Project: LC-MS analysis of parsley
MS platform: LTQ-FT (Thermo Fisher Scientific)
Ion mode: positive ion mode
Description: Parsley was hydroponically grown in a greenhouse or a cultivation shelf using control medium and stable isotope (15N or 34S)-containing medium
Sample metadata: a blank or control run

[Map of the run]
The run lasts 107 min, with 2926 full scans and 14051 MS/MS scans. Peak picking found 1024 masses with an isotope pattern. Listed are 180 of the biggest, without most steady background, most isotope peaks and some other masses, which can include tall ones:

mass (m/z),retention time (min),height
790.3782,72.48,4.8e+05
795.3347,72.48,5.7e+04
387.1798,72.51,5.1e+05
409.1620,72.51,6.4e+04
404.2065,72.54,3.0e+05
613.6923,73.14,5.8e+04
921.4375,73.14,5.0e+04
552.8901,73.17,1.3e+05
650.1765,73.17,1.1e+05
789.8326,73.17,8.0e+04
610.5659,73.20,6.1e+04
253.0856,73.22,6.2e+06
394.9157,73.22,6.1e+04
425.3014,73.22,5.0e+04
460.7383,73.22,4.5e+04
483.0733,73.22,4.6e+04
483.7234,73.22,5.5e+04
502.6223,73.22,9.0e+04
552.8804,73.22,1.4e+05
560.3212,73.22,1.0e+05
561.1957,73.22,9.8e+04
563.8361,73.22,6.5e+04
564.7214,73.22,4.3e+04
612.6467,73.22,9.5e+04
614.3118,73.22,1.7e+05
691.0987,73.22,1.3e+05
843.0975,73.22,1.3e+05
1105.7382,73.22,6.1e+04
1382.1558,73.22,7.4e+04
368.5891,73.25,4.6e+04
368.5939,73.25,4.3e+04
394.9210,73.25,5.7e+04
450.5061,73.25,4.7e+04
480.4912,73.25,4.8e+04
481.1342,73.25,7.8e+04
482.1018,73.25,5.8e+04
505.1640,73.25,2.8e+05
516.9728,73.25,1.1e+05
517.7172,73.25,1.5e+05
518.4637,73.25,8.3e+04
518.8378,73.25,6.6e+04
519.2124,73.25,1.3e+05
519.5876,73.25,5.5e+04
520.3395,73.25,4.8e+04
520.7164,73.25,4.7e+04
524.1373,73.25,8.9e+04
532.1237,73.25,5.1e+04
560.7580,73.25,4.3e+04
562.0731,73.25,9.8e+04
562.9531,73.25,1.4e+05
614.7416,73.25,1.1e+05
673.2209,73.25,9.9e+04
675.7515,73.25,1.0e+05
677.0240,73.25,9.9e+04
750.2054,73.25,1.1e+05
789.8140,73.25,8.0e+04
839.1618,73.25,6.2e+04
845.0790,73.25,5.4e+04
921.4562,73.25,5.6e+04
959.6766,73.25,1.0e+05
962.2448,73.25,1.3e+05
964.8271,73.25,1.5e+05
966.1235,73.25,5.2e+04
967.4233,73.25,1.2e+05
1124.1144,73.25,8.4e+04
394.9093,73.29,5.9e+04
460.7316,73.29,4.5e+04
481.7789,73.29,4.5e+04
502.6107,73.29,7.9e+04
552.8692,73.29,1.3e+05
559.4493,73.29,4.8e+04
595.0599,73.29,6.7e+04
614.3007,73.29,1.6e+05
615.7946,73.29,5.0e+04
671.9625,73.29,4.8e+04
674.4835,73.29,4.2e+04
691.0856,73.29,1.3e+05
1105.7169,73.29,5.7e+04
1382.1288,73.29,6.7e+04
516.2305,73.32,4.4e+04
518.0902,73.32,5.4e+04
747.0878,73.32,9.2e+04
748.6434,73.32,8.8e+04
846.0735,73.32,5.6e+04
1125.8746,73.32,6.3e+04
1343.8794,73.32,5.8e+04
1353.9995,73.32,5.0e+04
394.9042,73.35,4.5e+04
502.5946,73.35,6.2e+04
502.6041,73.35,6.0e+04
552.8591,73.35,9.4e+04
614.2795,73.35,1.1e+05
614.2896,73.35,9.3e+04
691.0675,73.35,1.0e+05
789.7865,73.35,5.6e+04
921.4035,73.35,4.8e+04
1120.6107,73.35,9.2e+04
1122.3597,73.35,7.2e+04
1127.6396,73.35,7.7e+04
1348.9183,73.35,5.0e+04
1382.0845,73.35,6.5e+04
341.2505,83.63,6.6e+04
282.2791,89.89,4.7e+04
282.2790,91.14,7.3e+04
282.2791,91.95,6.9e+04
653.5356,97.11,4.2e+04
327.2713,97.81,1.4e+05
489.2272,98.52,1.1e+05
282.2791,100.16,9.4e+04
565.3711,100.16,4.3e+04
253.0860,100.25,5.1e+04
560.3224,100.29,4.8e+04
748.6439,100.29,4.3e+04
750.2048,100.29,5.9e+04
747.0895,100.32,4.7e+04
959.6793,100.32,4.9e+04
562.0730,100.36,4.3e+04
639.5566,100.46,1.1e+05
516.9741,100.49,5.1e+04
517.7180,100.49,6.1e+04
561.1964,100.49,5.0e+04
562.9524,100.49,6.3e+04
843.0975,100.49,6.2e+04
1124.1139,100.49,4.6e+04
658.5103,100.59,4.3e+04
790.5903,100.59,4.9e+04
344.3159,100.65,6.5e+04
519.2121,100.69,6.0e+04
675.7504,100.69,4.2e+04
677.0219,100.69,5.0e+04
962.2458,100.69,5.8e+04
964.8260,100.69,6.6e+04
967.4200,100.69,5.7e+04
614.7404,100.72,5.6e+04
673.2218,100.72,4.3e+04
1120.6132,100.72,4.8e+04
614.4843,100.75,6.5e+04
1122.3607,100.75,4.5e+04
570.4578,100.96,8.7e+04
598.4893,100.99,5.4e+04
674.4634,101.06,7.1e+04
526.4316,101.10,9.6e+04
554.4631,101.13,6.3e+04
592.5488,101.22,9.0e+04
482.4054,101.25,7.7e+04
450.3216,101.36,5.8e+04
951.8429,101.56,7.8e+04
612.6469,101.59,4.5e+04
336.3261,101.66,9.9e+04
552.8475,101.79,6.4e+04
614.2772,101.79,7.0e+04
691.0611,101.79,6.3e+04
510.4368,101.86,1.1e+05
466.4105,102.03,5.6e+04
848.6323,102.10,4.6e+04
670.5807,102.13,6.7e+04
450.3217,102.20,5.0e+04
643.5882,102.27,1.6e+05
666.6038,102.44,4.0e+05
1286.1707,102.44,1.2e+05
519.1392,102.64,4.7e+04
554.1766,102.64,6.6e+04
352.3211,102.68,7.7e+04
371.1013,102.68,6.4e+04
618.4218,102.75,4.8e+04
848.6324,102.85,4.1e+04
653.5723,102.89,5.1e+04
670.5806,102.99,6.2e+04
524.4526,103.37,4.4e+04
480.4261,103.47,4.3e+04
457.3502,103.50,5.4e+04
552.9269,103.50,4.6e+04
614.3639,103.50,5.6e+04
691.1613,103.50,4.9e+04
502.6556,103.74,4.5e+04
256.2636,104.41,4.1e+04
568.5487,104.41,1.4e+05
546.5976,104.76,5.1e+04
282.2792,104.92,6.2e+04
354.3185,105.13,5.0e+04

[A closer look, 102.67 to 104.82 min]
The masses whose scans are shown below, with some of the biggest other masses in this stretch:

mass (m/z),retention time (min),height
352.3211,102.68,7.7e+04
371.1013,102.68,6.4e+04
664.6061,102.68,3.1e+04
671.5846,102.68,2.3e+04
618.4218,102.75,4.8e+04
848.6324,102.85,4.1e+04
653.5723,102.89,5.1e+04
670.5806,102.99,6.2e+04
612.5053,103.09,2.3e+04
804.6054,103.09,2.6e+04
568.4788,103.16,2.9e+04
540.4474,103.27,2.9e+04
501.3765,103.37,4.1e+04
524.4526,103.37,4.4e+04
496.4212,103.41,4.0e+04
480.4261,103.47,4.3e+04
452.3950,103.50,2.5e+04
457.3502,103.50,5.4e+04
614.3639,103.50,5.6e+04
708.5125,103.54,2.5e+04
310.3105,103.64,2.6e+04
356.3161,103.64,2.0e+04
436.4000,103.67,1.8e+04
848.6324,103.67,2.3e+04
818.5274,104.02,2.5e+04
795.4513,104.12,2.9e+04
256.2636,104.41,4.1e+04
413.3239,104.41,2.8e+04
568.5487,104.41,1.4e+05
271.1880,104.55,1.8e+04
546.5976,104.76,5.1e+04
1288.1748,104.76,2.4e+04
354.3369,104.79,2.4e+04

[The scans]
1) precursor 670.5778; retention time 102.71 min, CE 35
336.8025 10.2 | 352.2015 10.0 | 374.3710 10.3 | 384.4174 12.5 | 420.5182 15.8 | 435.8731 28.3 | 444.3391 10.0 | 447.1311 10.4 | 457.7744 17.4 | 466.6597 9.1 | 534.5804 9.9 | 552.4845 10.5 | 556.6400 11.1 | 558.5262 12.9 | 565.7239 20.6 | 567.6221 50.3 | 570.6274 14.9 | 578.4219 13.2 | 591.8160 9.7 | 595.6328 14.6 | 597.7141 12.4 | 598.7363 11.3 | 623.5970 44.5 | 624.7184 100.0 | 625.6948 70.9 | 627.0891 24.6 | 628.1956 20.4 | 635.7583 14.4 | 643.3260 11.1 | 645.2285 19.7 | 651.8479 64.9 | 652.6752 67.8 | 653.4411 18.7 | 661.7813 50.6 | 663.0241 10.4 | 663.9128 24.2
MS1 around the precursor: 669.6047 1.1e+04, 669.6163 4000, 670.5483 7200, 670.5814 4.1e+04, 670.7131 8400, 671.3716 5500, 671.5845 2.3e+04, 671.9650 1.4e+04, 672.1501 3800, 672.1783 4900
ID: Likely inorganic or metal-containing ion. Confidence 0.65.

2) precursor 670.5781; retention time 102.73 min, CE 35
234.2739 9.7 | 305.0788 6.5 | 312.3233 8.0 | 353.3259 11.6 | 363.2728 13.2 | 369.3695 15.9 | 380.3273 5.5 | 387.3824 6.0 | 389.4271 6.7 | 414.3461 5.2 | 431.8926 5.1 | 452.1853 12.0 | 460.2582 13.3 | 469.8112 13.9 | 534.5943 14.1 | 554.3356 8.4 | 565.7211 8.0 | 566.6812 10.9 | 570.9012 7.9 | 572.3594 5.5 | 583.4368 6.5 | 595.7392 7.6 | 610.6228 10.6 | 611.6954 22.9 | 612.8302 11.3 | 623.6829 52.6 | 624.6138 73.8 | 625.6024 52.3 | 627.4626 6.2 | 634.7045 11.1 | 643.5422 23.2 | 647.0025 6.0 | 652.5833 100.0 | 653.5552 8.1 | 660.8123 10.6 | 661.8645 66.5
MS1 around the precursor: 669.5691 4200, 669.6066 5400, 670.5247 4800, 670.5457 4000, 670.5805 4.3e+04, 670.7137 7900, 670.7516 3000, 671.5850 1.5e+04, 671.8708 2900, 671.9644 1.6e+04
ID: Likely inorganic or metal-containing ion. Confidence 0.65.

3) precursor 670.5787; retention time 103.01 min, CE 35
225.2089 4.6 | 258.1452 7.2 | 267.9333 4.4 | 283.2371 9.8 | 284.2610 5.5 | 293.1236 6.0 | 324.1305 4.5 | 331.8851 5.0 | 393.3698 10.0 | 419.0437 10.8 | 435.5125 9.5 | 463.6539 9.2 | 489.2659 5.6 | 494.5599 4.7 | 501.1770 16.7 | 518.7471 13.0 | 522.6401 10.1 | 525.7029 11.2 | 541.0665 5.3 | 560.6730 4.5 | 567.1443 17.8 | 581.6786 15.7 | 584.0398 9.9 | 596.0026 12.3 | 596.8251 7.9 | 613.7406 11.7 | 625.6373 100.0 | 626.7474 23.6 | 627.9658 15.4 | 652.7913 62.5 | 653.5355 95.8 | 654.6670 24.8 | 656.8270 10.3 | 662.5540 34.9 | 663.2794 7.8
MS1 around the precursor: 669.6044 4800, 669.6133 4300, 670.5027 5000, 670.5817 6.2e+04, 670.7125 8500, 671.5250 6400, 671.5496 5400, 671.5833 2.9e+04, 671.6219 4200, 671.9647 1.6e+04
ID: Likely inorganic or metal-containing ion. Confidence 0.65.

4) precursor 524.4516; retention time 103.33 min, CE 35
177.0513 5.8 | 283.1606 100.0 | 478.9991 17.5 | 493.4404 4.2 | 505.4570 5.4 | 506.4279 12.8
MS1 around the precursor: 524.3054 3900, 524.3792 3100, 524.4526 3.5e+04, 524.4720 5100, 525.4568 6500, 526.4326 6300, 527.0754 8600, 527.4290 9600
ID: Ion formula probably C28H62NO7+. This scan alone may not settle the call.

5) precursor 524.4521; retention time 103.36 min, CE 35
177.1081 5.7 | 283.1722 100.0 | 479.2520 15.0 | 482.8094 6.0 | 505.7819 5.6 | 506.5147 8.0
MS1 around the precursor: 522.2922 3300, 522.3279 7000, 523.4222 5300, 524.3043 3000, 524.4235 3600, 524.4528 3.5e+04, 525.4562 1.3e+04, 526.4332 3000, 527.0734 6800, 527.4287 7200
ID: Ion formula probably C28H62NO7+. Some main peaks are unassigned, so the spectrum may be mixed.

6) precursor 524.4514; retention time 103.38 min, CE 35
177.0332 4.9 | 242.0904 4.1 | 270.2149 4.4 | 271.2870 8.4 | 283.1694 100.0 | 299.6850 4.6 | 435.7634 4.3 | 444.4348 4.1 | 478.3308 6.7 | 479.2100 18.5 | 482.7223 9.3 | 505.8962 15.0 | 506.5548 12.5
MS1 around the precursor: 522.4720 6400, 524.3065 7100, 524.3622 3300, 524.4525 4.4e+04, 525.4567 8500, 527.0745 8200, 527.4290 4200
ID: Likely formula C28H58O7 ([M+NH4]+, ion C28H62NO7+).

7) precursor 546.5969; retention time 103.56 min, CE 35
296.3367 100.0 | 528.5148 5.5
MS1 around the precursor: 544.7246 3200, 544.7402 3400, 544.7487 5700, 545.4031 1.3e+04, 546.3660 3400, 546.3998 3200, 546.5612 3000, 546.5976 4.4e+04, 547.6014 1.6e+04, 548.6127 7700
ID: Ion formula probably C38H76N+. Some main peaks are unassigned, so the spectrum may be mixed.

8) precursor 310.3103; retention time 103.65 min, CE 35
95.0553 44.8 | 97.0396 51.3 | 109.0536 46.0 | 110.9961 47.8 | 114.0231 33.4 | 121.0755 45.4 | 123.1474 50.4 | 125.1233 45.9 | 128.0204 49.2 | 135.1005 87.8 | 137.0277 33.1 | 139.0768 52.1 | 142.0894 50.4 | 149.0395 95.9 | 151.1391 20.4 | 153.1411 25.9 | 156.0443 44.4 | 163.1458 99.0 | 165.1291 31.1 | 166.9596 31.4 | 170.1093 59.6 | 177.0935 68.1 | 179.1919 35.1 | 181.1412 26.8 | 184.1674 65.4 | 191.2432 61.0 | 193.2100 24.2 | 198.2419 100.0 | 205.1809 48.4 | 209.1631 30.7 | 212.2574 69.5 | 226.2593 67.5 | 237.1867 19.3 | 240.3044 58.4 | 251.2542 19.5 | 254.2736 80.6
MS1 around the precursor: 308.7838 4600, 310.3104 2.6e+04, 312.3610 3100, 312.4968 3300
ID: Fragments with one fitting formula: 97.0396 C4H5N2O+. Formula: undetermined. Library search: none.

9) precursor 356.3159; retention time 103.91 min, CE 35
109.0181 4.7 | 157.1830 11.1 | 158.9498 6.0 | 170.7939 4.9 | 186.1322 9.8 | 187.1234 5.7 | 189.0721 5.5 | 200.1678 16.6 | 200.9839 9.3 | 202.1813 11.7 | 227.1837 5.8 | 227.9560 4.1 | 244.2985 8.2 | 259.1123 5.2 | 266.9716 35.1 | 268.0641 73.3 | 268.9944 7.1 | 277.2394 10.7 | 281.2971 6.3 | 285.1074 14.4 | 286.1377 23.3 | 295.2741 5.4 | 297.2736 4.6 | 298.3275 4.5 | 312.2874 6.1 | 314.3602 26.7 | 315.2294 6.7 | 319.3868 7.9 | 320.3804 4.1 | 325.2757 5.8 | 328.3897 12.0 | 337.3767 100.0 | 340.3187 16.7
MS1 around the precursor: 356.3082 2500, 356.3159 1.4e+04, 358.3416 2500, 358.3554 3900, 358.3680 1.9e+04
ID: Ion formula probably C21H42NO3+. Some main peaks are unassigned, so the spectrum may be mixed.

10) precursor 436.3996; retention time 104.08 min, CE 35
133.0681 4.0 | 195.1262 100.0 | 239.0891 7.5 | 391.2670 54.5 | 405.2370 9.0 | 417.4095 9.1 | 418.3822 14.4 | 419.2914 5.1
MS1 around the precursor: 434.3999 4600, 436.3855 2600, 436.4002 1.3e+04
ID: Ion formula probably C24H54NO5+.

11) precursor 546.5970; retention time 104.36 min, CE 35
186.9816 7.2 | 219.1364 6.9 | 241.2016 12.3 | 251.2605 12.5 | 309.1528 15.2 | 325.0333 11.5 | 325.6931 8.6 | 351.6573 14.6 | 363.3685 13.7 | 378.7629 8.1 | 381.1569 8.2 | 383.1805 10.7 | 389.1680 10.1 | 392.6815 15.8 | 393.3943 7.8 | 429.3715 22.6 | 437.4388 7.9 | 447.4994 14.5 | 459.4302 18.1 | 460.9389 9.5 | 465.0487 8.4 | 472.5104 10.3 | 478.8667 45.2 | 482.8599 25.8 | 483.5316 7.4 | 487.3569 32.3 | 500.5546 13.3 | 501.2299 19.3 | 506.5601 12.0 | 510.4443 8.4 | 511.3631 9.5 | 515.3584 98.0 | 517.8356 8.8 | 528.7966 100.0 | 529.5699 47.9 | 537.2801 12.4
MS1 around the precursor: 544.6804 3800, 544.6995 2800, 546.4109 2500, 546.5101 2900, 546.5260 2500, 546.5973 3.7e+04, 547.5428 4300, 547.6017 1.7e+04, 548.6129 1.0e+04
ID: Losses from the precursor: NH3 to 529.5699, C2H6O to 500.5546. Formula: undetermined. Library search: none.

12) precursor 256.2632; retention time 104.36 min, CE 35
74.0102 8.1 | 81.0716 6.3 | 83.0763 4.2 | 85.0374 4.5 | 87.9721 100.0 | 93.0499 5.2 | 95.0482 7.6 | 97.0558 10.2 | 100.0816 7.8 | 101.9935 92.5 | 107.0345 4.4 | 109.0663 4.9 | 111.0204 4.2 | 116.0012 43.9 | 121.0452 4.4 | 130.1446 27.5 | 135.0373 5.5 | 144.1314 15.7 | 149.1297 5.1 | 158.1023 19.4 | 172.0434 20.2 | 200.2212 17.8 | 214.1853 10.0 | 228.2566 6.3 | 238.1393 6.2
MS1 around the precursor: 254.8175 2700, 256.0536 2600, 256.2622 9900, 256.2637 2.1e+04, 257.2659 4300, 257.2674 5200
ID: Ion formula probably C16H34NO+. Some main peaks are unassigned, so the spectrum may be mixed.

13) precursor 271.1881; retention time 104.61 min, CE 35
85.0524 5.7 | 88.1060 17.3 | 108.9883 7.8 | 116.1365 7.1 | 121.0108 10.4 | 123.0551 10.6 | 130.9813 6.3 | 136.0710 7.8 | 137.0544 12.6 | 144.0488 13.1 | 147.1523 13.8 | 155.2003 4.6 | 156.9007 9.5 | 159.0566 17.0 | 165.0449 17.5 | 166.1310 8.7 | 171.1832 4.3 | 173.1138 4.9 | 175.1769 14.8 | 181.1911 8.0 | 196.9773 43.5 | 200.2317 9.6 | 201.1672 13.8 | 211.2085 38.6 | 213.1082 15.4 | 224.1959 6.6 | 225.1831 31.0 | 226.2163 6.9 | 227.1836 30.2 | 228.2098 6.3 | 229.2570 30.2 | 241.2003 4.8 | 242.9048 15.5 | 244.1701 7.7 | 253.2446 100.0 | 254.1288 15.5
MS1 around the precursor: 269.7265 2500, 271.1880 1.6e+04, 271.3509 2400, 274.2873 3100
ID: Losses from the precursor: CH2O2 to 225.1831. Formula: undetermined. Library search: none.

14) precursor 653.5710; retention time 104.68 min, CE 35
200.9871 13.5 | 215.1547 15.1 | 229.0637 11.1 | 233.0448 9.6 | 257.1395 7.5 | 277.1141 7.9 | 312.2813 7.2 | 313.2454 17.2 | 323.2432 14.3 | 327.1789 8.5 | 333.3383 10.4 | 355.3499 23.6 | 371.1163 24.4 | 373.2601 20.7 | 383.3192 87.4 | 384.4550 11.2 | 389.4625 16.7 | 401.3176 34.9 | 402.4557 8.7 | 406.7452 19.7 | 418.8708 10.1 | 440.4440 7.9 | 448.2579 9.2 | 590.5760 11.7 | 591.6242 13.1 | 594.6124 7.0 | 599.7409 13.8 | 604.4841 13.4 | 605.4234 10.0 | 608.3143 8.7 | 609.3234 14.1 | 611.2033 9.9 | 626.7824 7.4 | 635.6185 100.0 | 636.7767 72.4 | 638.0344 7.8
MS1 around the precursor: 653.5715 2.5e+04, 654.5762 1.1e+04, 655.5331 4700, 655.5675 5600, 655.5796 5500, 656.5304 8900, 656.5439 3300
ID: Ion formula probably C40H77O6+. Some main peaks are unassigned, so the spectrum may be mixed.

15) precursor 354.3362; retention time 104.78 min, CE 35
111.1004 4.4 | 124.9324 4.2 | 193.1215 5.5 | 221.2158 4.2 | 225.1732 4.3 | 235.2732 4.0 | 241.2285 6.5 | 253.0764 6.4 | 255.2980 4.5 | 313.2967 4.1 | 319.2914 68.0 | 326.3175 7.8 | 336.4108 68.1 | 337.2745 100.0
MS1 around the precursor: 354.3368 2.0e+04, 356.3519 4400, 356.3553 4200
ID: Ion formula probably C22H44NO2+. Some main peaks are unassigned, so the spectrum may be mixed.

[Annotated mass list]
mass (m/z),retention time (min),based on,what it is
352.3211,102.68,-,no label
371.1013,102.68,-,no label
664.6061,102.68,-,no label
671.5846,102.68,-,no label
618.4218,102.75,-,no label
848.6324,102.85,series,"likely an ethoxylated polymer, in a series 44.026 Da apart in neutral mass"
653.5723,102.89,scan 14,tentatively C40H77O6+ (the spectrum may be mixed)
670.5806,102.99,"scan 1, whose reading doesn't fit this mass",no label
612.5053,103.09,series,"likely an ethoxylated polymer, in a series 44.026 Da apart in neutral mass"
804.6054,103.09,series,"likely an ethoxylated polymer, in a series 44.026 Da apart in neutral mass"
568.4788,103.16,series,"likely an ethoxylated polymer, in a series 44.026 Da apart in neutral mass"
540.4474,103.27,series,"likely an ethoxylated polymer, in a series 44.026 Da apart in neutral mass"
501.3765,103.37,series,"likely an ethoxylated polymer, in a series 44.026 Da apart in neutral mass"
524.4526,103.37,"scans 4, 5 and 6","probably C28H58O7 [M+NH4]+, in a PEG-type series, so probably a contaminant"
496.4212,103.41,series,"likely an ethoxylated polymer, in a series 44.026 Da apart in neutral mass"
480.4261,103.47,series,"likely an ethoxylated polymer, in a series 44.026 Da apart in neutral mass"
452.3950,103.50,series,"likely an ethoxylated polymer, in a series 44.026 Da apart in neutral mass"
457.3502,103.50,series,"likely an ethoxylated polymer, in a series 44.026 Da apart in neutral mass"
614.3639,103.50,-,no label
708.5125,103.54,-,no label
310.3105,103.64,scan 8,no label
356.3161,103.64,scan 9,tentatively C21H42NO3+ (the spectrum may be mixed)
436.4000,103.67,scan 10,tentatively C24H54NO5+
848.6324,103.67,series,"likely an ethoxylated polymer, in a series 44.026 Da apart in neutral mass"
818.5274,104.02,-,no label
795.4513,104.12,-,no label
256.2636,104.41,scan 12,tentatively C16H34NO+ (the spectrum may be mixed)
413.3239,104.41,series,"likely an ethoxylated polymer, in a series 44.026 Da apart in neutral mass"
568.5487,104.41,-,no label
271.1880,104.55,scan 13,no label
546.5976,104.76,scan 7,tentatively C38H76N+ (the spectrum may be mixed)
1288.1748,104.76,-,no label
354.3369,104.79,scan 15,tentatively C22H44NO2+ (the spectrum may be mixed)